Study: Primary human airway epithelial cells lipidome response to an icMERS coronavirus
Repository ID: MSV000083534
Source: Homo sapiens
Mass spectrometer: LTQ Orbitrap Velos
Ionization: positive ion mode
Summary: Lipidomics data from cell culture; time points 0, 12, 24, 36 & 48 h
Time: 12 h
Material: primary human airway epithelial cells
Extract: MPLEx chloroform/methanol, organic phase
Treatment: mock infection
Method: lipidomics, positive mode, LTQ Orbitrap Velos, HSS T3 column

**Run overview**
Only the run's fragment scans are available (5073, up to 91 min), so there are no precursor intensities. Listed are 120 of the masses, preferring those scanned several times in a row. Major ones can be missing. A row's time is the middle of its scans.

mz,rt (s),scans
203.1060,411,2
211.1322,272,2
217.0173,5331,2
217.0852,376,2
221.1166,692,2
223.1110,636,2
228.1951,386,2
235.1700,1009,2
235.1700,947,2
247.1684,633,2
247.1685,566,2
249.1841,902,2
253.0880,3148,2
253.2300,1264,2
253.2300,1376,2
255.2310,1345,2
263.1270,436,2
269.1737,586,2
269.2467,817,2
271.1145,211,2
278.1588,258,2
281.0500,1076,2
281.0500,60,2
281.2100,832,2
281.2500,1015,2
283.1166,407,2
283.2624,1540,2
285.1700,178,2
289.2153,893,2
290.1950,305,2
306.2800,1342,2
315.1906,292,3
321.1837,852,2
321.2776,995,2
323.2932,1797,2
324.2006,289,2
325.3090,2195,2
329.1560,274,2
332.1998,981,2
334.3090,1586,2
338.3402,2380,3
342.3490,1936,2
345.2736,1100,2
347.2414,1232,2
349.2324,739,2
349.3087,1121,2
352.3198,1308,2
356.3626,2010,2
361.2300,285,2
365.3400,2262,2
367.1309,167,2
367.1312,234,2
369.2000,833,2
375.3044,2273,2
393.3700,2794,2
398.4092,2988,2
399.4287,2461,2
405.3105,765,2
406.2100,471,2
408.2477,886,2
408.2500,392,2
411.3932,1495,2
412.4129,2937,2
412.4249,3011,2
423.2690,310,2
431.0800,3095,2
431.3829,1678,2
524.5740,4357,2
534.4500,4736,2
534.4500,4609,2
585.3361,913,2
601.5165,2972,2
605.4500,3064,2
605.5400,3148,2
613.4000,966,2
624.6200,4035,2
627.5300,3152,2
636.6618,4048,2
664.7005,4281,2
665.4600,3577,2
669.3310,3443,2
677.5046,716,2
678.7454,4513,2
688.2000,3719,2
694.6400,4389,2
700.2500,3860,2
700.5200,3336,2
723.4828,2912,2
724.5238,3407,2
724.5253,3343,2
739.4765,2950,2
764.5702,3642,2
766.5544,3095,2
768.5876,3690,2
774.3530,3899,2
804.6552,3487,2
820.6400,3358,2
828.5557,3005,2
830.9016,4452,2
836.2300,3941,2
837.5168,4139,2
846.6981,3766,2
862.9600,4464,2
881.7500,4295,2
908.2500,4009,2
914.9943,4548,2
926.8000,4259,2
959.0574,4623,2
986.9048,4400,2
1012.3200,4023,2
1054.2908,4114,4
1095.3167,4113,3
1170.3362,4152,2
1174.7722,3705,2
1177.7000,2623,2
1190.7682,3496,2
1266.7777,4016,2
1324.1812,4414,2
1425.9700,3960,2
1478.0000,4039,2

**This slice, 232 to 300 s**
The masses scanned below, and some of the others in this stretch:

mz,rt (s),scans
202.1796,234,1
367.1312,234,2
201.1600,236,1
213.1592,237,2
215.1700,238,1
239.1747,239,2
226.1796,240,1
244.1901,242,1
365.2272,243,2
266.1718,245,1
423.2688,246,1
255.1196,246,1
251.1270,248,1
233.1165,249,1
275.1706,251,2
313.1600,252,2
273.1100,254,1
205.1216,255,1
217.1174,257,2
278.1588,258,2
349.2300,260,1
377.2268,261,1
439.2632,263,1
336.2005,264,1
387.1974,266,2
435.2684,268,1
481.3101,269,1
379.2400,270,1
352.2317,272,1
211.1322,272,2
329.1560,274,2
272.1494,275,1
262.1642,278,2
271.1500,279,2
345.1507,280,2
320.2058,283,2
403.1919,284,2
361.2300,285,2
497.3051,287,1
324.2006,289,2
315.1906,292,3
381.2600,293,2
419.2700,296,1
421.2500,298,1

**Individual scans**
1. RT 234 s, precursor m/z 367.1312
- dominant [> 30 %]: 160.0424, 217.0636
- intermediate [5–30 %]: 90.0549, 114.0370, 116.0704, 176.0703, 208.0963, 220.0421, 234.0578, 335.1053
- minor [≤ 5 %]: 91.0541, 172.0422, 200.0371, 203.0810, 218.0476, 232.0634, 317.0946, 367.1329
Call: [M+H]+ of C17H22N2O5S; a weak lead is COC(=O)C(NC(=O)Cc1ccccc1)C1NC(C(=O)O)C(C)(C)S1 or something close to it. Likely class: Carboxylic acids and derivatives.
Fragment ions:
m/z 90.0549 C3H8NO2+
m/z 114.0370 C5H8NS+
m/z 116.0704 C5H10NO2+
m/z 160.0424 C6H10NO2S+
m/z 176.0703 C10H10NO2+
m/z 200.0371 C8H10NO3S+
m/z 203.0810 C11H11N2O2+
m/z 208.0963 C11H14NO3+
m/z 220.0421 C11H10NO2S+
m/z 232.0634 C9H14NO4S+
m/z 234.0578 C12H12NO2S+
m/z 317.0946 C16H17N2O3S+
m/z 335.1053 C16H19N2O4S+ (loss of CH4O)
m/z 367.1329 precursor
Possible structures for C17H22N2O5S [M+H]+ (probability):
0.42 COC(=O)C(NC(=O)Cc1ccccc1)C1NC(C(=O)O)C(C)(C)S1
0.58 not listed

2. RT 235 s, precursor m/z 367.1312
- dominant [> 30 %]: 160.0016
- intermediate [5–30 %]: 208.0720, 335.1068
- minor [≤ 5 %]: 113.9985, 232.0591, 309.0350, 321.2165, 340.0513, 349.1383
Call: Tentatively COC(=O)C(NC(=O)Cc1ccccc1)C1NC(C(=O)O)C(C)(C)S1 (C17H22N2O5S, [M+H]+). This scan alone may not settle the call.
Fragment ions:
m/z 208.0720 C11H12O4+•
m/z 232.0591 C12H10NO4+
m/z 335.1068 C16H19N2O4S+ (loss of CH4O)
Possible structures for C17H22N2O5S [M+H]+ (probability):
0.67 COC(=O)C(NC(=O)Cc1ccccc1)C1NC(C(=O)O)C(C)(C)S1
0.33 not listed

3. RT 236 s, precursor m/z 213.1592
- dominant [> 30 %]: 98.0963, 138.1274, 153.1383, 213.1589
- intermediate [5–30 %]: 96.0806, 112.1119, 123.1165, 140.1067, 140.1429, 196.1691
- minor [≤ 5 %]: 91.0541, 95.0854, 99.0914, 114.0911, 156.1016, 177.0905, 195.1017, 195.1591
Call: Best ion formula, uncertain: C11H21N2O2+.
Fragment ions:
m/z 91.0541 C7H7+
m/z 95.0854 C7H11+
m/z 96.0806 C6H10N+
m/z 98.0963 C6H12N+
m/z 99.0914 C5H11N2+
m/z 112.1119 C7H14N+
m/z 114.0911 C6H12NO+ (loss of C5H9NO)
m/z 123.1165 C9H15+ (loss of C2H6N2O2)
m/z 138.1274 C9H16N+ (loss of C2H5NO2)
m/z 140.1067 C8H14NO+ (loss of C3H7NO)
m/z 140.1429 C9H18N+ (loss of C2H3NO2)
m/z 153.1383 C9H17N2+ (loss of C2H4O2)
m/z 156.1016 C8H14NO2+ (loss of C3H7N)
m/z 213.1589 precursor

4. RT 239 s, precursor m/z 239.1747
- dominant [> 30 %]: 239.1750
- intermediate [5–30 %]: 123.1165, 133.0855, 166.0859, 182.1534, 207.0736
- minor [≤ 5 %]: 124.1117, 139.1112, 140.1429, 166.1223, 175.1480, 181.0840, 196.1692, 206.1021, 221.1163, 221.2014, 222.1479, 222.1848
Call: Best ion formula, uncertain: C13H23N2O2+.
Fragment ions:
m/z 123.1165 C9H15+
m/z 124.1117 C8H14N+
m/z 139.1112 C9H15O+
m/z 140.1429 C9H18N+ (loss of C4H5NO2)
m/z 166.0859 C9H12NO2+ (loss of C4H11N)
m/z 166.1223 C10H16NO+ (loss of C3H7NO)
m/z 182.1534 C11H20NO+ (loss of C2H3NO)
m/z 196.1692 C12H22NO+ (loss of HNCO)
m/z 222.1479 C13H20NO2+ (loss of NH3)
m/z 239.1750 precursor
Possible structures for C13H22N2O2 [M+H]+ (probability):
0.17 1-(2,2,6,6-tetramethylpiperidin-4-yl)pyrrolidine-2,5-dione, CC1(C)CC(N2C(=O)CCC2=O)CC(C)(C)N1
0.04 1-(2,2,6,6-tetramethylpiperidin-4-yl)pyrrolidine-2,4-dione, CC1(C)CC(N2CC(=O)CC2=O)CC(C)(C)N1
0.79 not listed

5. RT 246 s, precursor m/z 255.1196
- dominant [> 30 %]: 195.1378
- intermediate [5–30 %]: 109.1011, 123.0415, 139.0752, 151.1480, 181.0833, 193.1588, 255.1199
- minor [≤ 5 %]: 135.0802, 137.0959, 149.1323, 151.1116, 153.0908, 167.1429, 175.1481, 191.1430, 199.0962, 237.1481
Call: By mass alone: 109.1011 C8H13+.

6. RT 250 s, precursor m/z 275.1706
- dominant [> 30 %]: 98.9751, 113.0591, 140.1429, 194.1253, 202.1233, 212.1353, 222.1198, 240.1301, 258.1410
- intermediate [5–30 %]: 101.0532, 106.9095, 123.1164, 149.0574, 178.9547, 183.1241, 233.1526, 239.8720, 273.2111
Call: By mass alone: 140.1429 C9H18N+, 123.1164 C9H15+.

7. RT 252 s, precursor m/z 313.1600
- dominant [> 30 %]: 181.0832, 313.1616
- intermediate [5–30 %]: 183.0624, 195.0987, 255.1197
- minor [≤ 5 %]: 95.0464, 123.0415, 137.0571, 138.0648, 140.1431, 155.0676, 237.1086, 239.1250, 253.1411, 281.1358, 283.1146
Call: C14H26NaO6+; most likely C14H26O6 as [M+Na]+. No structure assigned.
Fragment ions:
m/z 123.0415 C5H8NaO2+
m/z 137.0571 C6H10NaO2+
m/z 181.0832 C8H14NaO3+
m/z 183.0624 C7H12NaO4+
m/z 195.0987 C9H16NaO3+
m/z 255.1197 C11H20NaO5+ (loss of C3H6O)
m/z 313.1616 precursor

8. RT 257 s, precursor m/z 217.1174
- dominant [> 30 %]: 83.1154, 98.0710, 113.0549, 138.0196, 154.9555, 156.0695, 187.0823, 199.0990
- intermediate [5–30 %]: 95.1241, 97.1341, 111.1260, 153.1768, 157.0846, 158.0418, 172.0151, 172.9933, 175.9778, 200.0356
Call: The ion is C9H17N2O4+. This scan alone may not settle the call. Much of the strong signal is not assigned to this ion.

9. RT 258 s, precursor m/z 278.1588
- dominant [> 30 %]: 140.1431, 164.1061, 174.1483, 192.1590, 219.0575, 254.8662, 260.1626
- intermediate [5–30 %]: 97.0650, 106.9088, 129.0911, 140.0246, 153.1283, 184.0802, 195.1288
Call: Mass differences fit C3H2O3 to 192.1590. By mass alone: 140.1431 C9H18N+, 129.0911 C7H13O2+, 97.0650 C6H9O+.

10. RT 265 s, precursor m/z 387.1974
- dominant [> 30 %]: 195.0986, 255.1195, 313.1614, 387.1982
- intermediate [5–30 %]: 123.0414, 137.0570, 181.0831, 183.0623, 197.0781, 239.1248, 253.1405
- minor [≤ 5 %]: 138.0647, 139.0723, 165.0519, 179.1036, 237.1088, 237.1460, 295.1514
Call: C17H32NaO8+; most likely C17H32O8 as [M+Na]+. No structure assigned.
Fragment ions:
m/z 123.0414 C5H8NaO2+
m/z 137.0570 C6H10NaO2+
m/z 139.0723 C6H12NaO2+
m/z 165.0519 C7H10NaO3+
m/z 179.1036 C9H16NaO2+
m/z 181.0831 C8H14NaO3+
m/z 183.0623 C7H12NaO4+
m/z 195.0986 C9H16NaO3+
m/z 197.0781 C8H14NaO4+
m/z 237.1460 C12H22NaO3+
m/z 239.1248 C11H20NaO4+
m/z 253.1405 C12H22NaO4+
m/z 255.1195 C11H20NaO5+
m/z 313.1614 C14H26NaO6+ (loss of C3H6O2)
m/z 387.1982 precursor

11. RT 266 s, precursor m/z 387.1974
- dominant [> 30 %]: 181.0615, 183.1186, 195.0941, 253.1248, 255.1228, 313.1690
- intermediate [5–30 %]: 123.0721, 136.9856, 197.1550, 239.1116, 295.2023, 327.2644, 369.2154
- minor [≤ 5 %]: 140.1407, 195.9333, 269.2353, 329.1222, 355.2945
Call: Best ion formula, uncertain: C17H32NaO8+. This scan alone may not settle the call.

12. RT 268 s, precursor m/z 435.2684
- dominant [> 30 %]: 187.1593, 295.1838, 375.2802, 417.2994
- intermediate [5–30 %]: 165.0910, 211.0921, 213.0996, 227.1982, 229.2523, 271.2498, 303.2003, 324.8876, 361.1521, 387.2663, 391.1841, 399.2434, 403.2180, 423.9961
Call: Mass differences fit CH4S to 387.2663.

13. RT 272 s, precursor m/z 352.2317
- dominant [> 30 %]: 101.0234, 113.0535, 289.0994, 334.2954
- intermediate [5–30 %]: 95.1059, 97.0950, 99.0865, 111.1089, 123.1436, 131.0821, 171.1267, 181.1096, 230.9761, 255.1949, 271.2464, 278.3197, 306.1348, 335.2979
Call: Best ion formula, uncertain: C16H34NO7+. This scan alone may not settle the call. Much of the strong signal is not assigned to this ion.

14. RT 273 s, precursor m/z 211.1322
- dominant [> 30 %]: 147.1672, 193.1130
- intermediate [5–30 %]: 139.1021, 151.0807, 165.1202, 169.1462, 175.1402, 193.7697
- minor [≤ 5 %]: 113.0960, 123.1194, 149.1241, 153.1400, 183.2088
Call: The ion is C12H19O3+. This scan alone may not settle the call. Much of the strong signal is not assigned to this ion.

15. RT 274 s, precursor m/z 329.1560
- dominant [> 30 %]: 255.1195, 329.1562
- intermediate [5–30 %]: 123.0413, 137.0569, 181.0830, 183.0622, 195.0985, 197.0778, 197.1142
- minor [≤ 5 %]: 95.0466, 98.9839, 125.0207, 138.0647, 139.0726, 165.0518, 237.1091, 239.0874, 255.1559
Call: Mass differences fit C5H8O4 to 197.1142. Tentative formulas, best first: C14H26NaO7+ 0.08.

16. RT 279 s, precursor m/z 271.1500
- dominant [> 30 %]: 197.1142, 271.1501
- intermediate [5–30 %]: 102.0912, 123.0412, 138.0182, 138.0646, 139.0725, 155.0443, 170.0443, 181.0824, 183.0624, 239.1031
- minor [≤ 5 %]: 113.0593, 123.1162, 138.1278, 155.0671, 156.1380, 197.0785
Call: By mass alone: 102.0912 C5H12NO+.

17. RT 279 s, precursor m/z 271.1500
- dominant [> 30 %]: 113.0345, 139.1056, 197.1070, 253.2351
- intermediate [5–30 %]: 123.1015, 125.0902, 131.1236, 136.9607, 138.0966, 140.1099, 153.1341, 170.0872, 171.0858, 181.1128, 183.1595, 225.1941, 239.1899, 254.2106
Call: Unknown.

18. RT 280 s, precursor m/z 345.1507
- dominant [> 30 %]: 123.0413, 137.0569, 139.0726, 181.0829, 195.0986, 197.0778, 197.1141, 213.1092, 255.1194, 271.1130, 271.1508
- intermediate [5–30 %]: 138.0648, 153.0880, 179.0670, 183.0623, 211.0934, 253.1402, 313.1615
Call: C14H26NaO8+; most likely C14H26O8 as [M+Na]+. No structure assigned.
Fragment ions:
m/z 123.0413 C5H8NaO2+
m/z 137.0569 C6H10NaO2+
m/z 139.0726 C6H12NaO2+
m/z 153.0880 C7H14NaO2+
m/z 179.0670 C8H12NaO3+
m/z 181.0829 C8H14NaO3+
m/z 183.0623 C7H12NaO4+
m/z 195.0986 C9H16NaO3+
m/z 197.0778 C8H14NaO4+
m/z 197.1141 C9H18NaO3+
m/z 211.0934 C9H16NaO4+
m/z 213.1092 C9H18NaO4+
m/z 253.1402 C12H22NaO4+ (loss of C2H4O4)
m/z 255.1194 C11H20NaO5+ (loss of C3H6O3)
m/z 271.1130 C11H20NaO6+ (loss of C3H6O2)
m/z 271.1508 C12H24NaO5+ (loss of C2H2O3)

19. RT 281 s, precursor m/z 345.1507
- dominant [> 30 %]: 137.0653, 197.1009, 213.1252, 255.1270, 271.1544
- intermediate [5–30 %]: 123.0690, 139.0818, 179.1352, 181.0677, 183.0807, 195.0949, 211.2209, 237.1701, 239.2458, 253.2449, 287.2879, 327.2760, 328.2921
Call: Best ion formula, uncertain: C14H26NaO8+. This scan alone may not settle the call.

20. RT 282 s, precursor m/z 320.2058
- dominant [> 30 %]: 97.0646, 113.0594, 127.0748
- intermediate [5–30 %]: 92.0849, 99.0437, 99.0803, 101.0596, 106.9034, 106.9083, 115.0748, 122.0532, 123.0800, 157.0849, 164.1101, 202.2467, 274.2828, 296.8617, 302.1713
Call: C15H30NO6+; most likely C15H26O6 as [M+NH4]+. No structure assigned.
Fragment ions:
m/z 97.0646 C6H9O+
m/z 99.0437 C5H7O2+
m/z 99.0803 C6H11O+
m/z 101.0596 C5H9O2+
m/z 113.0594 C6H9O2+
m/z 115.0748 C6H11O2+
m/z 123.0800 C8H11O+
m/z 127.0748 C7H11O2+
m/z 157.0849 C8H13O3+
Possible structures for C15H26O6 [M+NH4]+ (probability):
0.10 CC1(C)OCC(C2OC(C)(C)OC2C2COC(C)(C)O2)O1
0.90 not listed

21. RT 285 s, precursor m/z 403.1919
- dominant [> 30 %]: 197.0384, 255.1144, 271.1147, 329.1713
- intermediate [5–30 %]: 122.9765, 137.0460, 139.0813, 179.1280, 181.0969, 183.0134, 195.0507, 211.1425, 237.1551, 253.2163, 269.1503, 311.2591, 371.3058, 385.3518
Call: Best ion formula, uncertain: C17H32NaO9+. This scan alone may not settle the call. Much of the strong signal is not assigned to this ion.

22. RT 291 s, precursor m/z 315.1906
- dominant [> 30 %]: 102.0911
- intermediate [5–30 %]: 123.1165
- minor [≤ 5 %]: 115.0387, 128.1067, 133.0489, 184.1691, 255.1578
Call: Tentative formulas, best first: C15H27N2O5+ 0.59. The first would be C15H26N2O5 as [M+H]+. If C15H27N2O5+: assigned ions: 184.1691 C11H22NO+, 128.1067 C7H14NO+, 123.1165 C9H15+, 102.0911 C5H12NO+.

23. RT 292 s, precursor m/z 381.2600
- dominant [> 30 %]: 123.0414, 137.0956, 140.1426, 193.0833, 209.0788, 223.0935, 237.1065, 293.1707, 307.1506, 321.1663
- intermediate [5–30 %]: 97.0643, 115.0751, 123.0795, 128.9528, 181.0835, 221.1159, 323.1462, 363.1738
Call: By mass alone: 140.1426 C9H18N+, 115.0751 C6H11O2+.

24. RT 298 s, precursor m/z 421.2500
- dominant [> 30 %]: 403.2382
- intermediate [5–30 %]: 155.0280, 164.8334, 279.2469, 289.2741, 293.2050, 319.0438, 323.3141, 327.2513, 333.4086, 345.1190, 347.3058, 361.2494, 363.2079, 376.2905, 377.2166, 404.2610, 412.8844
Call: Tentative formulas, best first: C23H37N2O3S+ 0.18.

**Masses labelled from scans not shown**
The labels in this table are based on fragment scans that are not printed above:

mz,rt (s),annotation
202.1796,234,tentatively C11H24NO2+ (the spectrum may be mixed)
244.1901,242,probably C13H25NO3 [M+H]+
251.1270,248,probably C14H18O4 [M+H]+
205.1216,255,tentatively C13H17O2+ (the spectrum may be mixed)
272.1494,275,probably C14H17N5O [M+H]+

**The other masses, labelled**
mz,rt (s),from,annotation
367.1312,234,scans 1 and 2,"tentatively COC(=O)C(NC(=O)Cc1ccccc1)C1NC(C(=O)O)C(C)(C)S1 or an isomer, C17H22N2O5S [M+H]+"
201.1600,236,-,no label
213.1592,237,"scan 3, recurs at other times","tentatively C11H21N2O2+ (perhaps background, or a peak's tail)"
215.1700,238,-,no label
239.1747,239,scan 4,tentatively C13H23N2O2+
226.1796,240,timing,probably [M+H-H2O]+ of the molecule that gives 244.1901 (C13H25NO3)
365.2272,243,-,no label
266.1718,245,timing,probably [M+Na]+ of the molecule that gives 244.1901 (C13H25NO3)
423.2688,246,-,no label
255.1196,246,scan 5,no label
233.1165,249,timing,probably [M+H-H2O]+ of the molecule that gives 251.1270 (C14H18O4)
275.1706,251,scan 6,no label
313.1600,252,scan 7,probably C14H26O6 [M+Na]+
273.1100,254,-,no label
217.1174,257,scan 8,probably C9H17N2O4+ (the spectrum may be mixed)
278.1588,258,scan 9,no label
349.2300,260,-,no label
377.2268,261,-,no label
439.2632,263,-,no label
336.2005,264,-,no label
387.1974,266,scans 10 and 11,probably C17H32O8 [M+Na]+
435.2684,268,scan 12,no label
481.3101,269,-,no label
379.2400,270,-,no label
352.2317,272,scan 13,tentatively C16H34NO7+ (the spectrum may be mixed)
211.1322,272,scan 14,probably C12H19O3+ (the spectrum may be mixed)
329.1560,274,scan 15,no label
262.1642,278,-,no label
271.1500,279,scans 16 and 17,no label
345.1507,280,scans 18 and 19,probably C14H26O8 [M+Na]+
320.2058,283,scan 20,probably C15H26O6 [M+NH4]+
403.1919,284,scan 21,tentatively C17H32NaO9+ (the spectrum may be mixed)
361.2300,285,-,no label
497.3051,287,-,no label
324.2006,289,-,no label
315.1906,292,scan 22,no label
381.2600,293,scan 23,no label
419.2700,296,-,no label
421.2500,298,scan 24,no label

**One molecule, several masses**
- At 242 s, 3 masses probably come from one molecule, C13H25NO3: 244.1901 [M+H]+, 266.1718 [M+Na]+ and 226.1796 [M+H-H2O]+.
- At 248 s, 2 masses probably come from one molecule, C14H18O4: 251.1270 [M+H]+ and 233.1165 [M+H-H2O]+.